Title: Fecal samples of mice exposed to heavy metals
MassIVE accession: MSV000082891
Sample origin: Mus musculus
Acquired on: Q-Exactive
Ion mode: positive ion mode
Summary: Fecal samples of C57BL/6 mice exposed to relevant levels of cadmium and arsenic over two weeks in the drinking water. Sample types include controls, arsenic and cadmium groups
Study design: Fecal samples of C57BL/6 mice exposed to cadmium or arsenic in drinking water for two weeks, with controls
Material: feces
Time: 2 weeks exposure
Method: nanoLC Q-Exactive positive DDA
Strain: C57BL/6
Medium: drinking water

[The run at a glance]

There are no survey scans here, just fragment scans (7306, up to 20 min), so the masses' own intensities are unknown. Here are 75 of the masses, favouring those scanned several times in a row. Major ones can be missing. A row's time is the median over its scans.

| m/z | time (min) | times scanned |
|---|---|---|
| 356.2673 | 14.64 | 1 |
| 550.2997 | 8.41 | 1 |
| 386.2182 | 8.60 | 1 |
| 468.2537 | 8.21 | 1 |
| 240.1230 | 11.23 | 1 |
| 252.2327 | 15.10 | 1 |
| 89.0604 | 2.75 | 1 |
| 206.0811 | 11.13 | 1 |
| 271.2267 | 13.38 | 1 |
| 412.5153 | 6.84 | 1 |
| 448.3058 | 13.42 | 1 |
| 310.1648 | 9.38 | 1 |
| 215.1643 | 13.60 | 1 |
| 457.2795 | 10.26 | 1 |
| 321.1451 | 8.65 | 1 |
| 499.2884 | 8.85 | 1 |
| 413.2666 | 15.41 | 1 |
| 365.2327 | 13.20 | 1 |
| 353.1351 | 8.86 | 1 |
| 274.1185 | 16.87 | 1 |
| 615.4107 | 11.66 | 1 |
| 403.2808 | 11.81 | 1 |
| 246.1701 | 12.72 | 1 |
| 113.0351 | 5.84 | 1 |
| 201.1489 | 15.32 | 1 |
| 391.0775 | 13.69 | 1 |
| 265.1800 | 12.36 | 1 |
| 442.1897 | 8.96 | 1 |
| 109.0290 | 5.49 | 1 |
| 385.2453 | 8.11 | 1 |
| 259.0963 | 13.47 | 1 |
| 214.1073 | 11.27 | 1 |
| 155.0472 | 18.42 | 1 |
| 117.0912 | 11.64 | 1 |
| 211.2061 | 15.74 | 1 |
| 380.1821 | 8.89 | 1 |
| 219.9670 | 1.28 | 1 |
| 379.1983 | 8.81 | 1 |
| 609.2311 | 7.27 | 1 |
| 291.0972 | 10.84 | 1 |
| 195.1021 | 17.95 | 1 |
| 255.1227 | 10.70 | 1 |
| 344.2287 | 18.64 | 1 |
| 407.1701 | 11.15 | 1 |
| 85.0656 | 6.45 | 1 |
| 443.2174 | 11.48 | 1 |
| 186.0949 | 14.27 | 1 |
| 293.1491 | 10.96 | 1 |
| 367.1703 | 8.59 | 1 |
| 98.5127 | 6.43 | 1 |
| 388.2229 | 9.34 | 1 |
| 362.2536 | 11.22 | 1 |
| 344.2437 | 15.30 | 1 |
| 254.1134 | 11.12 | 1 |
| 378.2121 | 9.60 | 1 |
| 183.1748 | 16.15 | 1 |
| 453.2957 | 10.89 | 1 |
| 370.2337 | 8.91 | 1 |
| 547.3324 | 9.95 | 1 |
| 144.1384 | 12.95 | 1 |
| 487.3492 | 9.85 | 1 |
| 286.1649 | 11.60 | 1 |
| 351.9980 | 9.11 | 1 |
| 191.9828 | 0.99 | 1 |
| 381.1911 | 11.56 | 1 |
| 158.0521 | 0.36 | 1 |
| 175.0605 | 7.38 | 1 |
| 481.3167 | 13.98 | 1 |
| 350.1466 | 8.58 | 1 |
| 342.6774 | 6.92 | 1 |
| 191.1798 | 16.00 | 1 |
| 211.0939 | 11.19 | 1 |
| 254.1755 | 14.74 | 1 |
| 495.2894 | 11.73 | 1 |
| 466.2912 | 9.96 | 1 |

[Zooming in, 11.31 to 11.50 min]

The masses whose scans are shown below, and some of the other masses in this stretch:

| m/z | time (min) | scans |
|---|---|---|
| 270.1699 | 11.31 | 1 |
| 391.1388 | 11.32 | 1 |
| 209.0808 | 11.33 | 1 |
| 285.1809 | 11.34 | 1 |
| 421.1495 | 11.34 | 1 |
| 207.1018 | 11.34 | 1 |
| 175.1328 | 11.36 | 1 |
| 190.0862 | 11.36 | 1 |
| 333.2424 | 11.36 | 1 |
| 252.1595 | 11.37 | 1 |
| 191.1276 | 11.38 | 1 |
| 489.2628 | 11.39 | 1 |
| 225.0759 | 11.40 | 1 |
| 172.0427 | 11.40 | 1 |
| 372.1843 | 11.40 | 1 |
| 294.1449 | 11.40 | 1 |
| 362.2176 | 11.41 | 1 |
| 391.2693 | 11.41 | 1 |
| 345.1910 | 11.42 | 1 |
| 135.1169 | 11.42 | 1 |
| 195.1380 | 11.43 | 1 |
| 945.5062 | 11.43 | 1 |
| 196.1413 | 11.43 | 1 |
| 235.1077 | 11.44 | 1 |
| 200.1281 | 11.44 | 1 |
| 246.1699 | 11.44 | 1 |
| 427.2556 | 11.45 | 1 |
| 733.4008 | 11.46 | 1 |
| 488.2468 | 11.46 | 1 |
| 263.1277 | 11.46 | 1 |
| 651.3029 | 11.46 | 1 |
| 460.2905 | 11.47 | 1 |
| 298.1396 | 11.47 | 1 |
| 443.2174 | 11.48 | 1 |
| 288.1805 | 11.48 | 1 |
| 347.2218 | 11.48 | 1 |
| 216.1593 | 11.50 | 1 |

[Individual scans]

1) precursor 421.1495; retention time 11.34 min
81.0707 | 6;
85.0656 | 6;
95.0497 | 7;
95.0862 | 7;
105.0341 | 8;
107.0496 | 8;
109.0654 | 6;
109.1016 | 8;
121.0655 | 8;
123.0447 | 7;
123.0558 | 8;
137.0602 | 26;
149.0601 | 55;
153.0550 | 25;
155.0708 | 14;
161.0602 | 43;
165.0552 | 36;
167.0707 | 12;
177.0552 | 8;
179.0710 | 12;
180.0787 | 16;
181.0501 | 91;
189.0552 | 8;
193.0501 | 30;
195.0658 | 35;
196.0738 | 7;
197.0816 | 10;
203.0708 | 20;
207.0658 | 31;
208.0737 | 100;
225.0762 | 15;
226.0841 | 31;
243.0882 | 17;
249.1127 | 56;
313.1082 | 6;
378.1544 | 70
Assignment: Likely formula C21H24O9 ([M+H]+, ion C21H25O9+).
Peak formulas, by exact mass:
81.0707 C6H9+
85.0656 C5H9O+
95.0497 C6H7O+
95.0862 C7H11+
105.0341 C7H5O+
107.0496 C7H7O+
109.0654 C7H9O+
109.1016 C8H13+
121.0655 C8H9O+
123.0447 C7H7O2+
137.0602 C8H9O2+
149.0601 C9H9O2+
153.0550 C8H9O3+
155.0708 C8H11O3+
161.0602 C10H9O2+
165.0552 C9H9O3+
167.0707 C9H11O3+
177.0552 C10H9O3+
179.0710 C10H11O3+
180.0787 C10H12O3+•
181.0501 C9H9O4+
189.0552 C11H9O3+
193.0501 C10H9O4+
195.0658 C10H11O4+
197.0816 C10H13O4+
203.0708 C12H11O3+
207.0658 C11H11O4+
208.0737 C11H12O4+•
225.0762 C11H13O5+
226.0841 C11H14O5+•
243.0882 C11H15O6+
249.1127 C14H17O4+
313.1082 C18H17O5+

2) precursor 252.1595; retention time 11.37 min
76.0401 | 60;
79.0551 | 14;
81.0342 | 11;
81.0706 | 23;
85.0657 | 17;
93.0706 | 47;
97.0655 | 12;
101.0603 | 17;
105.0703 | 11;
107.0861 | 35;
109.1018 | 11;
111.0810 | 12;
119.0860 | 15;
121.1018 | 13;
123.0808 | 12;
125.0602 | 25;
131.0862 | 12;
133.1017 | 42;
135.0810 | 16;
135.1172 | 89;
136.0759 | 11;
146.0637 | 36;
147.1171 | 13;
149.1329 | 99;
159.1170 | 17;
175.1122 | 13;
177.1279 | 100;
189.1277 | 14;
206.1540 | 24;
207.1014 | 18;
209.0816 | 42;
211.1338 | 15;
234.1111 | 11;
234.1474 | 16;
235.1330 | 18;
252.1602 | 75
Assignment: Composition C14H22NO3+; not identified further. Class: Carboxylic acids and derivatives.
Peak formulas, by exact mass:
76.0401 C2H6NO2+
79.0551 C6H7+
81.0342 C5H5O+
81.0706 C6H9+
85.0657 C5H9O+
93.0706 C7H9+
97.0655 C6H9O+
101.0603 C5H9O2+
105.0703 C8H9+
107.0861 C8H11+
109.1018 C8H13+
111.0810 C7H11O+
119.0860 C9H11+
121.1018 C9H13+
123.0808 C8H11O+
125.0602 C7H9O2+
131.0862 C10H11+
133.1017 C10H13+
135.0810 C9H11O+
135.1172 C10H15+
136.0759 C8H10NO+
147.1171 C11H15+
149.1329 C11H17+
159.1170 C12H15+ (loss of C2H7NO3)
175.1122 C12H15O+ (loss of C2H7NO2)
177.1279 C12H17O+ (loss of C2H5NO2)
189.1277 C13H17O+ (loss of CH5NO2)
206.1540 C13H20NO+ (loss of CH2O2)
207.1014 C12H15O3+ (loss of C2H7N)
211.1338 C12H19O3+ (loss of C2H3N)
235.1330 C14H19O3+ (loss of NH3)
252.1602 C14H22NO3+ precursor

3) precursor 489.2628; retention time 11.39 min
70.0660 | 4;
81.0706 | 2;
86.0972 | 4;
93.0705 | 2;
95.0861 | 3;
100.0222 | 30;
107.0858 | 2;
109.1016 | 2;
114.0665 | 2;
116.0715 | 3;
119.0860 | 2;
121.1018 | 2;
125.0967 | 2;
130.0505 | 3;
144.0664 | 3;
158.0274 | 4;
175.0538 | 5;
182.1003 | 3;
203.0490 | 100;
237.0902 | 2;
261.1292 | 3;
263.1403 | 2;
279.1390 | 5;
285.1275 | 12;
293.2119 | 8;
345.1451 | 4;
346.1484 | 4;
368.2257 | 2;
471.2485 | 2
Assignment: Ion formula probably C23H41N2O7S+.
Peak formulas, by exact mass:
70.0660 C4H8N+
86.0972 C5H12N+
100.0222 C4H6NS+
175.0538 C6H11N2O2S+
279.1390 C11H23N2O4S+
285.1275 C13H21N2O3S+
293.2119 C18H29O3+
Possible structures for C23H40N2O7S [M+H]+ (probability):
CCCCCC(O)C(C=CC(=O)CCCCCCCC(=O)O)SCC(N)C(=O)NCC(=O)O (in silico) (0.20)
not listed (0.80)

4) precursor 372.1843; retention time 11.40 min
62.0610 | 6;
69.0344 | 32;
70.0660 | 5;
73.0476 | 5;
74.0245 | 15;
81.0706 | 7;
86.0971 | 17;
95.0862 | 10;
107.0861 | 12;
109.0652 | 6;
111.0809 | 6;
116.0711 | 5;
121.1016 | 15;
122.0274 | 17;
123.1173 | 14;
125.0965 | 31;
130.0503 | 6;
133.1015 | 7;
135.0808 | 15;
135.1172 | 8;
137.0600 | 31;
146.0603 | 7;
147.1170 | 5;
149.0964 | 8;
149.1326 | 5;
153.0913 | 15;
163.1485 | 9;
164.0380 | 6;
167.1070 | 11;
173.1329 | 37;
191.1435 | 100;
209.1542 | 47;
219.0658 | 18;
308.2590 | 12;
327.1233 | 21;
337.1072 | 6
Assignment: Likely formula C18H29NO5S ([M+H]+, ion C18H30NO5S+). Class: Carboxylic acids and derivatives.
Peak formulas, by exact mass:
62.0610 C2H8NO+
69.0344 C4H5O+
70.0660 C4H8N+
74.0245 C2H4NO2+
81.0706 C6H9+
86.0971 C5H12N+
95.0862 C7H11+
107.0861 C8H11+
109.0652 C7H9O+
111.0809 C7H11O+
116.0711 C5H10NO2+
121.1016 C9H13+
122.0274 C3H8NO2S+
123.1173 C9H15+
125.0965 C8H13O+
130.0503 C5H8NO3+
133.1015 C10H13+
135.0808 C9H11O+
135.1172 C10H15+
137.0600 C8H9O2+
146.0603 C9H8NO+
147.1170 C11H15+
149.0964 C10H13O+
149.1326 C11H17+
153.0913 C9H13O2+
163.1485 C12H19+
164.0380 C5H10NO3S+
167.1070 C10H15O2+
173.1329 C13H17+
191.1435 C13H19O+
209.1542 C13H21O2+

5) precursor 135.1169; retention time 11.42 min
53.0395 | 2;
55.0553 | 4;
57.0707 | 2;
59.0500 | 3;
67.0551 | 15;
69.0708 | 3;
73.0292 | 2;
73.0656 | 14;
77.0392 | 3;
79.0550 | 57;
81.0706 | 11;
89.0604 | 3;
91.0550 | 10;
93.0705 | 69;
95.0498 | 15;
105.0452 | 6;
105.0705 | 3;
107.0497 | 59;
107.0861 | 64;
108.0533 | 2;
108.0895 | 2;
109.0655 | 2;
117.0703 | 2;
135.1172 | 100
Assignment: Composition C10H15+; not identified further.
Peak formulas, by exact mass:
55.0553 C4H7+ (loss of C6H8)
67.0551 C5H7+ (loss of C5H8)
69.0708 C5H9+ (loss of C5H6)
77.0392 C6H5+ (loss of C4H10)
79.0550 C6H7+ (loss of C4H8)
81.0706 C6H9+ (loss of C4H6)
91.0550 C7H7+ (loss of C3H8)
93.0705 C7H9+ (loss of C3H6)
105.0705 C8H9+ (loss of C2H6)
107.0861 C8H11+ (loss of C2H4)
135.1172 C10H15+ precursor

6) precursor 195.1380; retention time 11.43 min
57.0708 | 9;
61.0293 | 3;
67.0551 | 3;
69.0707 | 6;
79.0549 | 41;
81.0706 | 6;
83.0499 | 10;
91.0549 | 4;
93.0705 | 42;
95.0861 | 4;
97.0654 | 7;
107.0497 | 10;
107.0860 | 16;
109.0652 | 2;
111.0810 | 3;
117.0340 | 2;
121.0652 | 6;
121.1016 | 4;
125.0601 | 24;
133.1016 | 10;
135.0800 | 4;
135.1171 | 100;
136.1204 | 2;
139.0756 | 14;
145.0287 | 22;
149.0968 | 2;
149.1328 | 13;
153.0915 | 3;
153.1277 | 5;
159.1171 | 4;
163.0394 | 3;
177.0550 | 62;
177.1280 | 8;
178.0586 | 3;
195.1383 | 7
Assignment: Composition C12H19O2+; not identified further.
Peak formulas, by exact mass:
57.0708 C4H9+
69.0707 C5H9+
79.0549 C6H7+
81.0706 C6H9+
83.0499 C5H7O+
93.0705 C7H9+
95.0861 C7H11+
97.0654 C6H9O+ (loss of C6H10O)
107.0497 C7H7O+ (loss of C5H12O)
107.0860 C8H11+ (loss of C4H8O2)
121.0652 C8H9O+ (loss of C4H10O)
125.0601 C7H9O2+ (loss of C5H10)
133.1016 C10H13+ (loss of C2H6O2)
135.1171 C10H15+ (loss of C2H4O2)
139.0756 C8H11O2+ (loss of C4H8)
149.1328 C11H17+ (loss of CH2O2)
153.1277 C10H17O+ (loss of C2H2O)
177.1280 C12H17O+ (loss of H2O)
195.1383 C12H19O2+ precursor

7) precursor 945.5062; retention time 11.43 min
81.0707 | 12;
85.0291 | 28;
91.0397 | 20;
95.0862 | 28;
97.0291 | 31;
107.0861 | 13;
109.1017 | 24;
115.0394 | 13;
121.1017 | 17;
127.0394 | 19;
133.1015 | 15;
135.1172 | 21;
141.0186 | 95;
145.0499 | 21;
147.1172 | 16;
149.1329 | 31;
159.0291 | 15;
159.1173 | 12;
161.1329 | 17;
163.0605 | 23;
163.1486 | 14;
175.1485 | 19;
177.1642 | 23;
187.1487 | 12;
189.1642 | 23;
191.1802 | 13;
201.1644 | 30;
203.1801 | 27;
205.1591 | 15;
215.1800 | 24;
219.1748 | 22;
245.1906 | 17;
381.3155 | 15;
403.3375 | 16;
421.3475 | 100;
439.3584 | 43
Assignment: Likely formula C47H76O19 ([M+H]+, ion C47H77O19+).
Peak formulas, by exact mass:
81.0707 C6H9+
85.0291 C4H5O2+
91.0397 C3H7O3+
95.0862 C7H11+
97.0291 C5H5O2+
107.0861 C8H11+
109.1017 C8H13+
115.0394 C5H7O3+
121.1017 C9H13+
127.0394 C6H7O3+
133.1015 C10H13+
135.1172 C10H15+
141.0186 C6H5O4+
145.0499 C6H9O4+
147.1172 C11H15+
149.1329 C11H17+
159.0291 C6H7O5+
159.1173 C12H15+
161.1329 C12H17+
163.0605 C6H11O5+
163.1486 C12H19+
175.1485 C13H19+
177.1642 C13H21+
187.1487 C14H19+
189.1642 C14H21+
191.1802 C14H23+
201.1644 C15H21+
203.1801 C15H23+
205.1591 C14H21O+
215.1800 C16H23+
219.1748 C15H23O+
245.1906 C17H25O+
381.3155 C27H41O+
403.3375 C30H43+
421.3475 C30H45O+
439.3584 C30H47O2+
Possible structures for C47H76O19 [M+H]+ (probability):
Kudzusaponin SA2, CC1(C)CC2C3=CCC4C5(C)CCC(OC6OC(C(=O)O)C(O)C(O)C6OC6OC(CO)C(O)C(O)C6O)C(C)(CO)C5CCC4(C)C3(C)CCC2(C)C(OC2OCC(O)C(O)C2O)C1O (0.15)
not listed (0.85)

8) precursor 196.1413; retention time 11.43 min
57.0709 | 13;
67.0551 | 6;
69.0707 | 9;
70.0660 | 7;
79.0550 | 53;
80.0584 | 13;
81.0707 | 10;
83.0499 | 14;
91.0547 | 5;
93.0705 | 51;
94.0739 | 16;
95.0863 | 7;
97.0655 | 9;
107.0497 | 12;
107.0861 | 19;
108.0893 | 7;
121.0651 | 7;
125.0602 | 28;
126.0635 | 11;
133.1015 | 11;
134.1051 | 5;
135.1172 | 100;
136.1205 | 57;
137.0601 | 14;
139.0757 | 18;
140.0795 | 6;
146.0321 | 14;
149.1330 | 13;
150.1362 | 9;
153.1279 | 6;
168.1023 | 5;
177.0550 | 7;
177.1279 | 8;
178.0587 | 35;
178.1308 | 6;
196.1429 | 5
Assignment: Composition C12H19O2+; not identified further. What was isolated is the M+1 isotope of that ion.

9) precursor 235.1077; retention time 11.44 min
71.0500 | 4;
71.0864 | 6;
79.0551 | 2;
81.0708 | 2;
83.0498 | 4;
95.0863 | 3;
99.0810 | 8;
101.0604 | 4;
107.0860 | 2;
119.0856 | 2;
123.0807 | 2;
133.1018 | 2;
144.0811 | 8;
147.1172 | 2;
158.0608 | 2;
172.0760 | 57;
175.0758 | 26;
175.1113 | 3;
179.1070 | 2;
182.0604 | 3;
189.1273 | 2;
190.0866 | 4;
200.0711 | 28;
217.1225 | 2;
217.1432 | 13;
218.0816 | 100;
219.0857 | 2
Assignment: Composition C12H15N2O3+; not identified further.
Peak formulas, by exact mass:
71.0864 C5H11+
83.0498 C5H7O+
99.0810 C6H11O+
101.0604 C5H9O2+
144.0811 C10H10N+ (loss of C2H5NO3)
172.0760 C11H10NO+ (loss of CH5NO2)
175.0758 C11H11O2+ (loss of CH4N2O)
200.0711 C12H10NO2+ (loss of H2O + NH3)
218.0816 C12H12NO3+ (loss of NH3)

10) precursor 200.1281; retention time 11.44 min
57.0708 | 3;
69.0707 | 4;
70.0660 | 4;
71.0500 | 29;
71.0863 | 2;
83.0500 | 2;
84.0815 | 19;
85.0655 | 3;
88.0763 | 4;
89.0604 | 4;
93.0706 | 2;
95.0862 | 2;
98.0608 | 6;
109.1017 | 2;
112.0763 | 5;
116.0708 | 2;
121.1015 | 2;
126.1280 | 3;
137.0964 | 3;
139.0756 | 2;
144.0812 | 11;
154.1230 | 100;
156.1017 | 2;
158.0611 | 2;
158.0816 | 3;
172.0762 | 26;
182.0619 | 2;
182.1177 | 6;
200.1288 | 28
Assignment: Composition C10H18NO3+; not identified further.
Peak formulas, by exact mass:
71.0500 C4H7O+
84.0815 C5H10N+
89.0604 C4H9O2+
98.0608 C5H8NO+
112.0763 C6H10NO+ (loss of C4H8O2)
154.1230 C9H16NO+ (loss of CH2O2)
182.1177 C10H16NO2+ (loss of H2O)
200.1288 C10H18NO3+ precursor
Possible structures for C10H17NO3 [M+H]+ (probability):
CC(C)CC1=NC(C)(C(C)O)OC1=O (0.15)
not listed (0.85)

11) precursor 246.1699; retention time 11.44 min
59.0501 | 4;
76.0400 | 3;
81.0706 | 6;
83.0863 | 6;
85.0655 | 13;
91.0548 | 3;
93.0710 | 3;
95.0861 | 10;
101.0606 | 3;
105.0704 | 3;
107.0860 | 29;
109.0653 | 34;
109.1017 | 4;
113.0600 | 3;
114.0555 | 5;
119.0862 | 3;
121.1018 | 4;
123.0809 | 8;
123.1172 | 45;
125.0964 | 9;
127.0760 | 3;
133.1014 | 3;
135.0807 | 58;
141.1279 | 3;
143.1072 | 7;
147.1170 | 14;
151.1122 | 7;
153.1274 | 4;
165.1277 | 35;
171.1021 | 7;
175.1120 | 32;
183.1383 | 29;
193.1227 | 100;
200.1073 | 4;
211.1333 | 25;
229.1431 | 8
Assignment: Composition C12H24NO4+; not identified further.
Peak formulas, by exact mass:
81.0706 C6H9+
83.0863 C6H11+
85.0655 C5H9O+
95.0861 C7H11+
107.0860 C8H11+
109.0653 C7H9O+
121.1018 C9H13+
123.0809 C8H11O+
123.1172 C9H15+
125.0964 C8H13O+
135.0807 C9H11O+
143.1072 C8H15O2+
147.1170 C11H15+
151.1122 C10H15O+
165.1277 C11H17O+
171.1021 C9H15O3+ (loss of C3H9NO)
175.1120 C12H15O+
183.1383 C11H19O2+ (loss of CH5NO2)
193.1227 C12H17O2+ (loss of 2 H2O + NH3)
211.1333 C12H19O3+ (loss of H2O + NH3)
229.1431 C12H21O4+ (loss of NH3)

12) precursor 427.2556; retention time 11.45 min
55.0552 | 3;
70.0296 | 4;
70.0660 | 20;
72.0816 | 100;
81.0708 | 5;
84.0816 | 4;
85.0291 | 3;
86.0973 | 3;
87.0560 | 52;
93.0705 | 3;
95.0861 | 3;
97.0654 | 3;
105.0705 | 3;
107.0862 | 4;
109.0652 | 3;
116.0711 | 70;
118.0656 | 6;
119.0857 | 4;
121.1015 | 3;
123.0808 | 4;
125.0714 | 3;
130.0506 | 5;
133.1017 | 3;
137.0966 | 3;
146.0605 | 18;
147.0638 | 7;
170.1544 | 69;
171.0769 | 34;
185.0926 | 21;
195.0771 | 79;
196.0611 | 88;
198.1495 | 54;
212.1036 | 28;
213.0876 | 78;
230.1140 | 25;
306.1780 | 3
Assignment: Likely formula C20H34N4O6 ([M+H]+, ion C20H35N4O6+). Class: Carboxylic acids and derivatives.
Peak formulas, by exact mass:
70.0660 C4H8N+
72.0816 C4H10N+
81.0708 C6H9+
87.0560 C3H7N2O+
116.0711 C5H10NO2+
118.0656 C8H8N+
119.0857 C9H11+
130.0506 C5H8NO3+
146.0605 C9H8NO+
170.1544 C10H20NO+
171.0769 C7H11N2O3+
185.0926 C8H13N2O3+
195.0771 C9H11N2O3+
196.0611 C9H10NO4+
198.1495 C11H20NO2+
212.1036 C9H14N3O3+
213.0876 C9H13N2O4+
230.1140 C9H16N3O4+

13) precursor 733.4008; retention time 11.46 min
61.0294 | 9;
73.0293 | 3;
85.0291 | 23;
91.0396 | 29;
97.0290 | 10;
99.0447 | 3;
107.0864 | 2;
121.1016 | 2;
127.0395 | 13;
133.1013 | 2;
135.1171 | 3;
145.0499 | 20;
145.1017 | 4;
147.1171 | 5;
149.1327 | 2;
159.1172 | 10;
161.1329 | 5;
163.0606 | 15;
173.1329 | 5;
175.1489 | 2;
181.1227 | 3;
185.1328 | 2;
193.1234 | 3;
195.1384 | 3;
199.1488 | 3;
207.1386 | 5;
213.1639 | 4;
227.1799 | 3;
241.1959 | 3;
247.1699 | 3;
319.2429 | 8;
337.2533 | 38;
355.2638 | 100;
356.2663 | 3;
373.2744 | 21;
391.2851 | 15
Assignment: Likely formula C36H60O15 ([M+H]+, ion C36H61O15+). Class: Steroids and steroid derivatives.
Peak formulas, by exact mass:
61.0294 C2H5O2+
85.0291 C4H5O2+
91.0396 C3H7O3+
97.0290 C5H5O2+
127.0395 C6H7O3+
145.0499 C6H9O4+
147.1171 C11H15+
159.1172 C12H15+
161.1329 C12H17+
163.0606 C6H11O5+
173.1329 C13H17+
207.1386 C13H19O2+
319.2429 C24H31+
337.2533 C24H33O+
355.2638 C24H35O2+
373.2744 C24H37O3+
391.2851 C24H39O4+

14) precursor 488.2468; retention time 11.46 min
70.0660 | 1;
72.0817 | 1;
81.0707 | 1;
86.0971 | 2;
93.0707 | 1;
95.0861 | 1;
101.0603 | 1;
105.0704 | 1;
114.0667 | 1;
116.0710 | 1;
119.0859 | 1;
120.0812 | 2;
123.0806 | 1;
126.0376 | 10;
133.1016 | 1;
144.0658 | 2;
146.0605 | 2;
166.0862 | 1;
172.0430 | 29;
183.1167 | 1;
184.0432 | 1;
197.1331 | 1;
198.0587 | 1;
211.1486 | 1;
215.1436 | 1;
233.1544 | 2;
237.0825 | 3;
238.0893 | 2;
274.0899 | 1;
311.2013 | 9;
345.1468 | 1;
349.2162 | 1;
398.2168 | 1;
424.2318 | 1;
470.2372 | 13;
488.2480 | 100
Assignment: Losses from the precursor: H2O to 470.2372. Formula candidates: C27H38NO5S+, score 0.75. Assuming C27H38NO5S+: assigned ions: 470.2372 C27H36NO4S+, 424.2318 C26H34NO2S+, 311.2013 C21H27O2+, 274.0899 C15H16NO2S+, 238.0893 C12H16NO2S+, 233.1544 C15H21O2+, 184.0432 C8H10NO2S+, 172.0430 C7H10NO2S+, 166.0862 C9H12NO2+, 146.0605 C9H8NO+, 144.0658 C6H10NO3+, 126.0376 C6H8NS+, 120.0812 C8H10N+, 116.0710 C5H10NO2+, 86.0971 C5H12N+.

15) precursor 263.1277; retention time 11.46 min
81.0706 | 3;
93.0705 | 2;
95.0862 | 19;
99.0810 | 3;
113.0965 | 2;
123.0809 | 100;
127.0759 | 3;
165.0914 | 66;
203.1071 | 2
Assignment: Composition C15H19O4+; not identified further.
Peak formulas, by exact mass:
95.0862 C7H11+
123.0809 C8H11O+
165.0914 C10H13O2+ (loss of C5H6O2)

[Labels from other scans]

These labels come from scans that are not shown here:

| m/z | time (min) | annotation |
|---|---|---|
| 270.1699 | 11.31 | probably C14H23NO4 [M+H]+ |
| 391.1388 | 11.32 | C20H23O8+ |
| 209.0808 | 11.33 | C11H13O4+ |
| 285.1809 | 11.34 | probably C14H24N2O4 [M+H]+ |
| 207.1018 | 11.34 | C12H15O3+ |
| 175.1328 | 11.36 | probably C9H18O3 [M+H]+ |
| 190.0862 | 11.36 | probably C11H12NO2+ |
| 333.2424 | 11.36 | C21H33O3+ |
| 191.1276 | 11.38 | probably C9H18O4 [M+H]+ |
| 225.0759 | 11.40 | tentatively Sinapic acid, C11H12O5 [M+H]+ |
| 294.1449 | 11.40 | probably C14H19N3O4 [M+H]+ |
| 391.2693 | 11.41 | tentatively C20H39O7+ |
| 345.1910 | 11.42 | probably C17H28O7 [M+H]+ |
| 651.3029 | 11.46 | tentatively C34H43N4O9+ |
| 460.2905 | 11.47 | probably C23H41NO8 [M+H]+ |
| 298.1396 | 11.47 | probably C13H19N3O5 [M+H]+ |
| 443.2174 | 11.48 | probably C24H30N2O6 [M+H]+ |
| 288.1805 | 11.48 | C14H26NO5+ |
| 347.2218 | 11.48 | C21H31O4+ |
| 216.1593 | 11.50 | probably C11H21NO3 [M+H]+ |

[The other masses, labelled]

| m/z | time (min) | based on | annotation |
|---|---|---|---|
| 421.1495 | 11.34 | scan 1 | probably C21H24O9 [M+H]+ |
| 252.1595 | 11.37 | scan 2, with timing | probably [M+H-H2O]+ of the molecule that gives 270.1699 (C14H23NO4) |
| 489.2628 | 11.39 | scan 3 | tentatively C23H41N2O7S+ |
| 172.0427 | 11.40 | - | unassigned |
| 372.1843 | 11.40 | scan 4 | probably C18H29NO5S [M+H]+ |
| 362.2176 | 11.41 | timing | probably [M+NH4]+ of the molecule that gives 345.1910 (C17H28O7) |
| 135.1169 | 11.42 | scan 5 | C10H15+ |
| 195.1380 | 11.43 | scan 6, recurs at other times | C12H19O2+ (perhaps background, or a peak's tail) |
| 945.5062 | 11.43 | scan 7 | probably C47H76O19 [M+H]+ |
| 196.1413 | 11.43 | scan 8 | perhaps an isotope peak of C12H19O2+ |
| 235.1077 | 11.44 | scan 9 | C12H15N2O3+ |
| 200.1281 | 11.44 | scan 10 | C10H18NO3+ |
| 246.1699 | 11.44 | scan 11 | C12H24NO4+ |
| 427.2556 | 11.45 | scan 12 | probably C20H34N4O6 [M+H]+ |
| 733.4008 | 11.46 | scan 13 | probably C36H60O15 [M+H]+ |
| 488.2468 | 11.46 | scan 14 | unassigned |
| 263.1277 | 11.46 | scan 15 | C15H19O4+ |

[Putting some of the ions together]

- At 11.31 min, 2 masses probably come from one molecule, C14H23NO4: 270.1699 [M+H]+ and 252.1595 [M+H-H2O]+.
- At 11.42 min, 2 masses probably come from one molecule, C17H28O7: 345.1910 [M+H]+ and 362.2176 [M+NH4]+.